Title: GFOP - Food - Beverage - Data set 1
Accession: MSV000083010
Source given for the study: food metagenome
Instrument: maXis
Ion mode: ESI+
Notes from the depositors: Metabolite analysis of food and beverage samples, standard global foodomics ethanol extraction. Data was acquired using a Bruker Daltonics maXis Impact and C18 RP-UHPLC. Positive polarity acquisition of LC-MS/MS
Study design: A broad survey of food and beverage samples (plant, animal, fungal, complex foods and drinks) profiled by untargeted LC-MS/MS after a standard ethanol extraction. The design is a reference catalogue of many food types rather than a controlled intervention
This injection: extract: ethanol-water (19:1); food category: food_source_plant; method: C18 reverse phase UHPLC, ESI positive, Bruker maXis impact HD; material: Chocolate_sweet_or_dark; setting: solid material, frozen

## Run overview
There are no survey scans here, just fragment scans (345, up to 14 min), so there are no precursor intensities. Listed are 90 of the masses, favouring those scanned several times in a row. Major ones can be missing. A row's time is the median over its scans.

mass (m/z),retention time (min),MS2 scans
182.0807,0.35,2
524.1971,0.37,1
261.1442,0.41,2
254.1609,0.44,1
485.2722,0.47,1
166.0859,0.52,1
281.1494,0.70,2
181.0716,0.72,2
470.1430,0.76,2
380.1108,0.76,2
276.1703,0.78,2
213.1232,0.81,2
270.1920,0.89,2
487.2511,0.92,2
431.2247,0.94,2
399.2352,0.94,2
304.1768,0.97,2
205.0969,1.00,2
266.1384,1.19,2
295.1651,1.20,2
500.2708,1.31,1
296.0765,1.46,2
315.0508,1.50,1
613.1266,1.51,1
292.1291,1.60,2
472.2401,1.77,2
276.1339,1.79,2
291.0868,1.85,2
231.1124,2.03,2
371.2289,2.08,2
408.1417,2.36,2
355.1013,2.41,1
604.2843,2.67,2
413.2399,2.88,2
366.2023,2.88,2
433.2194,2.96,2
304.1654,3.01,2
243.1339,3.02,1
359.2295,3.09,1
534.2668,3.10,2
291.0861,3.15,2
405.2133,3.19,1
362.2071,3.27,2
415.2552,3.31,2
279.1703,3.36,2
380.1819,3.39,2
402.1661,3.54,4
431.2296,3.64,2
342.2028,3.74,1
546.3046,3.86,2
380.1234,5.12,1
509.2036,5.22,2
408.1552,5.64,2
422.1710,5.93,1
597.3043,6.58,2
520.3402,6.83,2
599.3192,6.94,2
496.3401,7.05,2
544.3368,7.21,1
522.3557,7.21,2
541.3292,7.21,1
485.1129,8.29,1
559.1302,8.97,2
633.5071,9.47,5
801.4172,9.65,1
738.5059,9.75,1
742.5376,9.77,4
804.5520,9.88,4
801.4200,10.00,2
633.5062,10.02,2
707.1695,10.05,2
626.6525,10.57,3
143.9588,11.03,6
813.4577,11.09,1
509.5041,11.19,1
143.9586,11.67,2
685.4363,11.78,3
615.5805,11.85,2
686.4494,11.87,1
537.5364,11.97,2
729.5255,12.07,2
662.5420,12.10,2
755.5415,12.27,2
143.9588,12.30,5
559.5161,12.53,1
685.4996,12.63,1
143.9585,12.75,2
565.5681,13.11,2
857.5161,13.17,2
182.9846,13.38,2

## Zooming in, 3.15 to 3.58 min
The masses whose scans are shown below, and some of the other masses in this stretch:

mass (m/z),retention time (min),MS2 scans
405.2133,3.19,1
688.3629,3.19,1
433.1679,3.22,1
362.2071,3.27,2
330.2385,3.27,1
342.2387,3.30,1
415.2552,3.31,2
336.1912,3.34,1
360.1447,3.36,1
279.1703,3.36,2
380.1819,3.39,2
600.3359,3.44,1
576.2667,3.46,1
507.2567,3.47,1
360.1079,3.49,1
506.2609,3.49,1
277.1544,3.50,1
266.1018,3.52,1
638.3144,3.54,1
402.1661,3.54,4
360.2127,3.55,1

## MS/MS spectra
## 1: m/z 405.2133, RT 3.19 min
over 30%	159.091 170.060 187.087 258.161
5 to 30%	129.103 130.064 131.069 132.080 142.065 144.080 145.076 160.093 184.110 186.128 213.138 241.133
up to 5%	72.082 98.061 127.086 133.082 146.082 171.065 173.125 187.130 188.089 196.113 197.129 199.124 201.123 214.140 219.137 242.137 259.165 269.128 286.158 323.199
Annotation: [M+H]+ of C20H28N4O5; a weak lead is CC(C)C(NC(=O)C(N)Cc1c[nH]c2ccccc12)C(=O)NC(C(=O)O)C(C)O or something close to it. (p = 0.64).
Peak assignments: 127.086 C6H11N2O+; 129.103 C6H13N2O+; 130.064 C9H8N+; 132.080 C9H10N+; 142.065 C10H8N+; 144.080 C10H10N+; 145.076 C9H9N2+; 159.091 C10H11N2+; 170.060 C11H8NO+; 184.110 C13H14N+; 186.128 C13H16N+; 187.087 C11H11N2O+; 196.113 C14H14N+; 213.138 C14H17N2+; 241.133 C15H17N2O+; 269.128 C16H17N2O2+

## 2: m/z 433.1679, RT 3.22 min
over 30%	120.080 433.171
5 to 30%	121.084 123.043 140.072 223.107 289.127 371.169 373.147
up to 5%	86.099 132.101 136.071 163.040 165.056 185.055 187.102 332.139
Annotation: Mass differences fit C2H4O2 to 373.147. Small ions: 120.080 C8H10N+. Often a marker: 120.080 (phenylalanine immonium); isomers are possible. Formula: undetermined. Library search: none.

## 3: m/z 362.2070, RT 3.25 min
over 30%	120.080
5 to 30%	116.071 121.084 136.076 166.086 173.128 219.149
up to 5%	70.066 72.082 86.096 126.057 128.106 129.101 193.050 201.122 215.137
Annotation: [M+H]+ of C19H27N3O4; a weak lead is Phe-Val-Pro, CC(C)C(NC(=O)C(N)Cc1ccccc1)C(=O)N1CCCC1C(=O)O or something close to it. (p = 0.54).
Peak assignments: 116.071 C5H10NO2+; 120.080 C8H10N+; 136.076 C8H10NO+; 166.086 C9H12NO2+; 173.128 C8H17N2O2+; 219.149 C13H19N2O+

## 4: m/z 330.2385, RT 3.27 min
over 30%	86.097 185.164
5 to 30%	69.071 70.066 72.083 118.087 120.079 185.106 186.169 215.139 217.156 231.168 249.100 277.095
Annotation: Ion C16H32N3O4+, likely [M+H]+ of C16H31N3O4; structure open. (p = 0.96).
Peak assignments: 69.071 C5H9+; 70.066 C4H8N+; 86.097 C5H12N+; 185.164 C10H21N2O+; 215.139 C10H19N2O3+; 217.156 C13H19N3+•
Ranked candidates for C16H31N3O4 [M+H]+: Leu-Val-Val, CC(C)CC(N)C(=O)NC(C(=O)NC(C(=O)O)C(C)C)C(C)C 0.11; Ile-Val-Val, CCC(C)C(N)C(=O)NC(C(=O)NC(C(=O)O)C(C)C)C(C)C 0.05; Val-Ile-Val, CCC(C)C(NC(=O)C(N)C(C)C)C(=O)NC(C(=O)O)C(C)C 0.05; Val-Leu-Val, CC(C)CC(NC(=O)C(N)C(C)C)C(=O)NC(C(=O)O)C(C)C 0.03; none of these 0.76

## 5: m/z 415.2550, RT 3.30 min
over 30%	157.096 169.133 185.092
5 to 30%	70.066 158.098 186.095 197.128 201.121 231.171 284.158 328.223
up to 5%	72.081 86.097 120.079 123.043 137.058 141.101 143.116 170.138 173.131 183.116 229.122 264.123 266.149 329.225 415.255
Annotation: Ion C19H35N4O6+, likely [M+H]+ of C19H34N4O6; structure open. (p = 1.00).
Peak assignments: 72.081 C4H10N+; 86.097 C5H12N+; 157.096 C7H13N2O2+; 169.133 C9H17N2O+; 185.092 C8H13N2O3+; 197.128 C10H17N2O2+; 231.171 C11H23N2O3+; 284.158 C13H22N3O4+; 328.223 C16H30N3O4+ (loss of C3H5NO2); 415.255 C19H35N4O6+ (precursor)
Ranked candidates for C19H34N4O6 [M+H]+: CC(C)CC(NC(=O)C(NC(=O)C1CCCN1C(=O)C(N)CO)C(C)C)C(=O)O (in silico) 0.09; CCC(C)C(NC(=O)C(NC(=O)C1CCCN1C(=O)C(N)CO)C(C)C)C(=O)O (in silico) 0.04; none of these 0.87

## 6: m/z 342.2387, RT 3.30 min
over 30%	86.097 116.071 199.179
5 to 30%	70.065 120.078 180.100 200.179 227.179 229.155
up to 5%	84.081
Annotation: [M+H]+ of C17H31N3O4; a weak lead is Ile-Ile-Pro, CCC(C)C(N)C(=O)NC(C(=O)N1CCCC1C(=O)O)C(C)CC or something close to it. (p = 0.52). Likely class: Carboxylic acids and derivatives.
Peak assignments: 70.065 C4H8N+; 84.081 C5H10N+; 86.097 C5H12N+; 116.071 C5H10NO2+; 199.179 C11H23N2O+; 229.155 C11H21N2O3+
Ranked candidates for C17H31N3O4 [M+H]+: Ile-Ile-Pro, CCC(C)C(N)C(=O)NC(C(=O)N1CCCC1C(=O)O)C(C)CC 0.25; Ile-Leu-Pro, CCC(C)C(N)C(=O)NC(CC(C)C)C(=O)N1CCCC1C(=O)O 0.08; Leu-Ile-Pro, CCC(C)C(NC(=O)C(N)CC(C)C)C(=O)N1CCCC1C(=O)O 0.05; Leu-Leu-Pro, CC(C)CC(N)C(=O)NC(CC(C)C)C(=O)N1CCCC1C(=O)O 0.05; none of these 0.57

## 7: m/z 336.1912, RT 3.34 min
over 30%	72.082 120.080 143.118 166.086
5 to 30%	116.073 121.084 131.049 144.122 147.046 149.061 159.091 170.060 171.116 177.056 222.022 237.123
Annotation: [M+H]+ of C17H25N3O4; a weak lead is Ala-Val-Phe, CC(N)C(=O)NC(C(=O)NC(Cc1ccccc1)C(=O)O)C(C)C or something close to it. (p = 0.52).
Peak assignments: 120.080 C8H10N+; 131.049 C9H7O+; 143.118 C7H15N2O+; 159.091 C10H11N2+; 166.086 C9H12NO2+; 170.060 C11H8NO+; 171.116 C13H15+; 237.123 C12H17N2O3+ (loss of C5H9NO)
Ranked candidates for C17H25N3O4 [M+H]+: Ala-Val-Phe, CC(N)C(=O)NC(C(=O)NC(Cc1ccccc1)C(=O)O)C(C)C 0.25; Val-Ala-Phe, CC(NC(=O)C(N)C(C)C)C(=O)NC(Cc1ccccc1)C(=O)O 0.07; none of these 0.68

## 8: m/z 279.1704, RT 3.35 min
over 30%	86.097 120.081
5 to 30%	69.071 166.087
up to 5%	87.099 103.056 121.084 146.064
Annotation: H-Leu-Phe-OH, C15H22N2O3, [M+H]+, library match (level 2). SMILES C(C(C)C)C(N)C(=O)NC(Cc1ccccc1)C(=O)O Regioisomers cannot be ruled out by MS2.
Peak assignments: 86.097 C5H12N+; 120.081 C8H10N+

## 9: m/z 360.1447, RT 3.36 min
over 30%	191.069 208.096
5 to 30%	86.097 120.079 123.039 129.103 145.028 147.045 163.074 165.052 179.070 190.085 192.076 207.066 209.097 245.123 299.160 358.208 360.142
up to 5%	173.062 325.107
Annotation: Ion C19H22NO6+, likely [M+H]+ of C19H21NO6; structure open. (p = 0.95).
Peak assignments: 86.097 C5H12N+; 145.028 C9H5O2+; 179.070 C10H11O3+; 190.085 C11H12NO2+; 191.069 C11H11O3+; 208.096 C11H14NO3+; 325.107 C19H17O5+ (loss of H2O + NH3); 360.142 C19H22NO6+ (precursor)
Ranked candidates for C19H21NO6 [M+H]+: Oc1ccc(C2Oc3cc(O)c(C4CCCN4)c(O)c3CC2O)cc1O (in silico) 0.12; Oc1ccc(C2Oc3c(c(O)cc(O)c3C3CCCN3)CC2O)cc1O (in silico) 0.03; none of these 0.85

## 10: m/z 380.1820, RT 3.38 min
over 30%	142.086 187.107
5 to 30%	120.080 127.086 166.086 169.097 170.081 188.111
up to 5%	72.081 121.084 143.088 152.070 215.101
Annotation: [M+H]+ of C18H25N3O6; a weak lead is Asp-Val-Phe, CC(C)C(NC(=O)C(N)CC(=O)O)C(=O)NC(Cc1ccccc1)C(=O)O or something close to it. (p = 0.70). Likely class: Polypeptides.
Peak assignments: 72.081 C4H10N+; 120.080 C8H10N+; 127.086 C6H11N2O+; 142.086 C7H12NO2+; 166.086 C9H12NO2+; 169.097 C8H13N2O2+; 170.081 C8H12NO3+; 187.107 C8H15N2O3+

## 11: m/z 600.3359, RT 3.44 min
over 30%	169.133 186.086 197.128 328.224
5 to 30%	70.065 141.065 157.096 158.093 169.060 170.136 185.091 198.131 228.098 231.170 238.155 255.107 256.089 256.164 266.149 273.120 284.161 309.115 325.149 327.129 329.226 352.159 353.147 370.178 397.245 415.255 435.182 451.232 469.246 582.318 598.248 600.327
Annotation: Ion C26H46N7O9+, likely [M+H]+ of C26H45N7O9; structure open. (p = 0.99).
Peak assignments: 70.065 C4H8N+; 141.065 C6H9N2O2+; 157.096 C7H13N2O2+; 169.060 C7H9N2O3+; 169.133 C9H17N2O+; 185.091 C8H13N2O3+; 186.086 C7H12N3O3+; 197.128 C10H17N2O2+; 231.170 C11H23N2O3+; 238.155 C12H20N3O2+; 256.089 C5H14N5O7+; 266.149 C13H20N3O3+; 327.129 C13H19N4O6+; 353.147 C17H23NO7+•; 415.255 C19H35N4O6+; 435.182 C15H27N6O9+; 469.246 C25H33N4O5+; 600.327 C26H46N7O9+ (precursor)

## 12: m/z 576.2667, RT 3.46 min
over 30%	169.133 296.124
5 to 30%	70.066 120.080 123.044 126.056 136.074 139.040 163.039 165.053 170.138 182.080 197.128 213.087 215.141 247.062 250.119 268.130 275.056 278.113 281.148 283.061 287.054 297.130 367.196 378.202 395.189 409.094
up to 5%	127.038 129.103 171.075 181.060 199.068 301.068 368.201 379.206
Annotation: Ion C27H38N5O9+, likely [M+H]+ of C27H37N5O9; structure open. (p = 0.78).
Peak assignments: 70.066 C4H8N+; 120.080 C8H10N+; 123.044 C7H7O2+; 127.038 C6H7O3+; 136.074 C8H10NO+; 163.039 C9H7O3+; 169.133 C9H17N2O+; 182.080 C9H12NO3+; 197.128 C10H17N2O2+; 213.087 C9H13N2O4+; 250.119 C12H16N3O3+; 278.113 C13H16N3O4+; 281.148 C14H21N2O4+; 296.124 C13H18N3O5+; 378.202 C19H28N3O5+
Ranked candidates for C27H37N5O9 [M+H]+: CC(C)C(NC(=O)C1CCCN1C(=O)C(CO)NC(=O)C1CCC(=O)N1)C(=O)NC(Cc1ccc(O)cc1)C(=O)O (in silico) 0.11; none of these 0.89

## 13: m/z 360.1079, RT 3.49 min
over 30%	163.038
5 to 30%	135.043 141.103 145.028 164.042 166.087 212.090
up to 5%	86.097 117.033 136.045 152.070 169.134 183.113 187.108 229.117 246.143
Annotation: Ion formula C18H18NO7+; adduct and structure open. (p = 1.00).
Peak assignments: 117.033 C8H5O+; 135.043 C8H7O2+; 145.028 C9H5O2+; 163.038 C9H7O3+; 166.087 C9H12NO2+; 212.090 C10H14NO4+

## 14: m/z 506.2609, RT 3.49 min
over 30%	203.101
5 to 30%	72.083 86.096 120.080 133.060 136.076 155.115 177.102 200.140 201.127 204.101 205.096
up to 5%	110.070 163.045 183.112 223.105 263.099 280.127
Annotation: Small ions: 136.076 C8H10NO+, 120.080 C8H10N+, 86.096 C5H12N+. Often a marker: 120.080 (phenylalanine immonium); isomers are possible. Formula: undetermined. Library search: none.

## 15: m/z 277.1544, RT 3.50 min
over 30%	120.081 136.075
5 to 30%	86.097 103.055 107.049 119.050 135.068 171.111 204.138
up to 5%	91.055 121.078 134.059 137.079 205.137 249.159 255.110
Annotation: [M+H]+ of C15H20N2O3; a weak lead is Cyclo(Tyr-Leu), CC(C)CC1NC(=O)C(Cc2ccc(O)cc2)NC1=O or something close to it. (p = 0.67). Likely class: Carboxylic acids and derivatives.
Peak assignments: 86.097 C5H12N+; 91.055 C7H7+; 107.049 C7H7O+; 120.081 C8H10N+; 136.075 C8H10NO+; 204.138 C13H18NO+ (loss of C2H3NO2); 249.159 C14H21N2O2+ (loss of CO)
Ranked candidates for C15H20N2O3 [M+H]+: Cyclo(Tyr-Leu), CC(C)CC1NC(=O)C(Cc2ccc(O)cc2)NC1=O 0.50; CCC(C)C1NC(=O)C(Cc2ccc(O)cc2)NC1=O 0.09; none of these 0.41

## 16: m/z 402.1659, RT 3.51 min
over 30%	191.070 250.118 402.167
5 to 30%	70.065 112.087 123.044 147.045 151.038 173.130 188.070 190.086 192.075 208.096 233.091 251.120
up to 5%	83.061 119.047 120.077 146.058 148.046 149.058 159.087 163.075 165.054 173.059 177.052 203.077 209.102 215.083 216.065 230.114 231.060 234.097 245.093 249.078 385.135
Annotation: Ion C20H24N3O6+, likely [M+H]+ of C20H23N3O6; structure open. (p = 0.77).
Peak assignments: 70.065 C4H8N+; 83.061 C4H7N2+; 112.087 C5H10N3+; 123.044 C7H7O2+; 151.038 C8H7O3+; 165.054 C9H9O3+; 173.059 C11H9O2+; 188.070 C11H10NO2+; 190.086 C11H12NO2+; 191.070 C11H11O3+; 208.096 C11H14NO3+; 233.091 C12H13N2O3+; 250.118 C12H16N3O3+; 402.167 C20H24N3O6+ (precursor)

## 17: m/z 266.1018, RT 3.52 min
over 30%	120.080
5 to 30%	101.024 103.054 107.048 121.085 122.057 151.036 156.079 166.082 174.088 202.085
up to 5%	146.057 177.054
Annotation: Tentatively N-succinyl-phenylalanine, O=C(O)CCC(=O)NC(Cc1ccccc1)C(=O)O (C13H15NO5, [M+H]+). (p = 0.69). Likely class: Carboxylic acids and derivatives.
Peak assignments: 103.054 C8H7+; 107.048 C7H7O+; 120.080 C8H10N+; 177.054 C10H9O3+ (loss of C3H7NO2); 202.085 C12H12NO2+ (loss of CH2O2 + H2O)
Ranked candidates for C13H15NO5 [M+H]+: N-succinyl-phenylalanine, O=C(O)CCC(=O)NC(Cc1ccccc1)C(=O)O 0.69; none of these 0.31

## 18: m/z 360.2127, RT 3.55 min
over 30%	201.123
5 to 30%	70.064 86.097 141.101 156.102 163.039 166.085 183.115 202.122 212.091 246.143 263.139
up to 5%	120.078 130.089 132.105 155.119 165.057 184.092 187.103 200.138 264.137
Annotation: Ion C16H30N3O6+, likely [M+H]+ of C16H29N3O6; structure open. (p = 0.96).
Peak assignments: 70.064 C4H8N+; 86.097 C5H12N+; 156.102 C8H14NO2+; 163.039 C9H7O3+; 166.085 C9H12NO2+; 201.123 C9H17N2O3+; 202.122 C13H16NO+; 212.091 C10H14NO4+; 246.143 C10H20N3O4+; 263.139 C14H19N2O3+
Ranked candidates for C16H29N3O6 [M+H]+: Asp-Ile-Ile, CCC(C)C(NC(=O)C(NC(=O)C(N)CC(=O)O)C(C)CC)C(=O)O 0.11; Asp-Leu-Ile, CCC(C)C(NC(=O)C(CC(C)C)NC(=O)C(N)CC(=O)O)C(=O)O 0.08; Asp-Leu-Leu, CC(C)CC(NC(=O)C(CC(C)C)NC(=O)C(N)CC(=O)O)C(=O)O 0.07; Asp-Ile-Leu, CCC(C)C(NC(=O)C(N)CC(=O)O)C(=O)NC(CC(C)C)C(=O)O 0.07; none of these 0.67

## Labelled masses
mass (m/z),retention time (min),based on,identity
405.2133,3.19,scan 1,"tentatively CC(C)C(NC(=O)C(N)Cc1c[nH]c2ccccc12)C(=O)NC(C(=O)O)C(C)O or an isomer, C20H28N4O5 [M+H]+"
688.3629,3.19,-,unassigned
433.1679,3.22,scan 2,unassigned
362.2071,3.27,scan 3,"tentatively Phe-Val-Pro or an isomer, C19H27N3O4 [M+H]+"
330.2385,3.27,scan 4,probably C16H31N3O4 [M+H]+
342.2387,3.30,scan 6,"tentatively Ile-Ile-Pro or an isomer, C17H31N3O4 [M+H]+"
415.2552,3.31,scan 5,probably C19H34N4O6 [M+H]+
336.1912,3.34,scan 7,"tentatively Ala-Val-Phe or an isomer, C17H25N3O4 [M+H]+"
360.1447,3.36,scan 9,probably C19H21NO6 [M+H]+
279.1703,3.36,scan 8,"putatively H-Leu-Phe-OH or an isomer, C15H22N2O3 [M+H]+"
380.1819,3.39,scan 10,"tentatively Asp-Val-Phe or an isomer, C18H25N3O6 [M+H]+"
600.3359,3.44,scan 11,probably C26H45N7O9 [M+H]+
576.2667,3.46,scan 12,probably C27H37N5O9 [M+H]+
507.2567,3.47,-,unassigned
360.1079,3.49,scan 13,C18H18NO7+
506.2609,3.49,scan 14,unassigned
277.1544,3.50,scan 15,"tentatively Cyclo(Tyr-Leu) or an isomer, C15H20N2O3 [M+H]+"
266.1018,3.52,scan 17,"tentatively N-succinyl-phenylalanine, C13H15NO5 [M+H]+"
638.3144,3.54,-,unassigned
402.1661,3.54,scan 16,probably C20H23N3O6 [M+H]+
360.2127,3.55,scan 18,probably C16H29N3O6 [M+H]+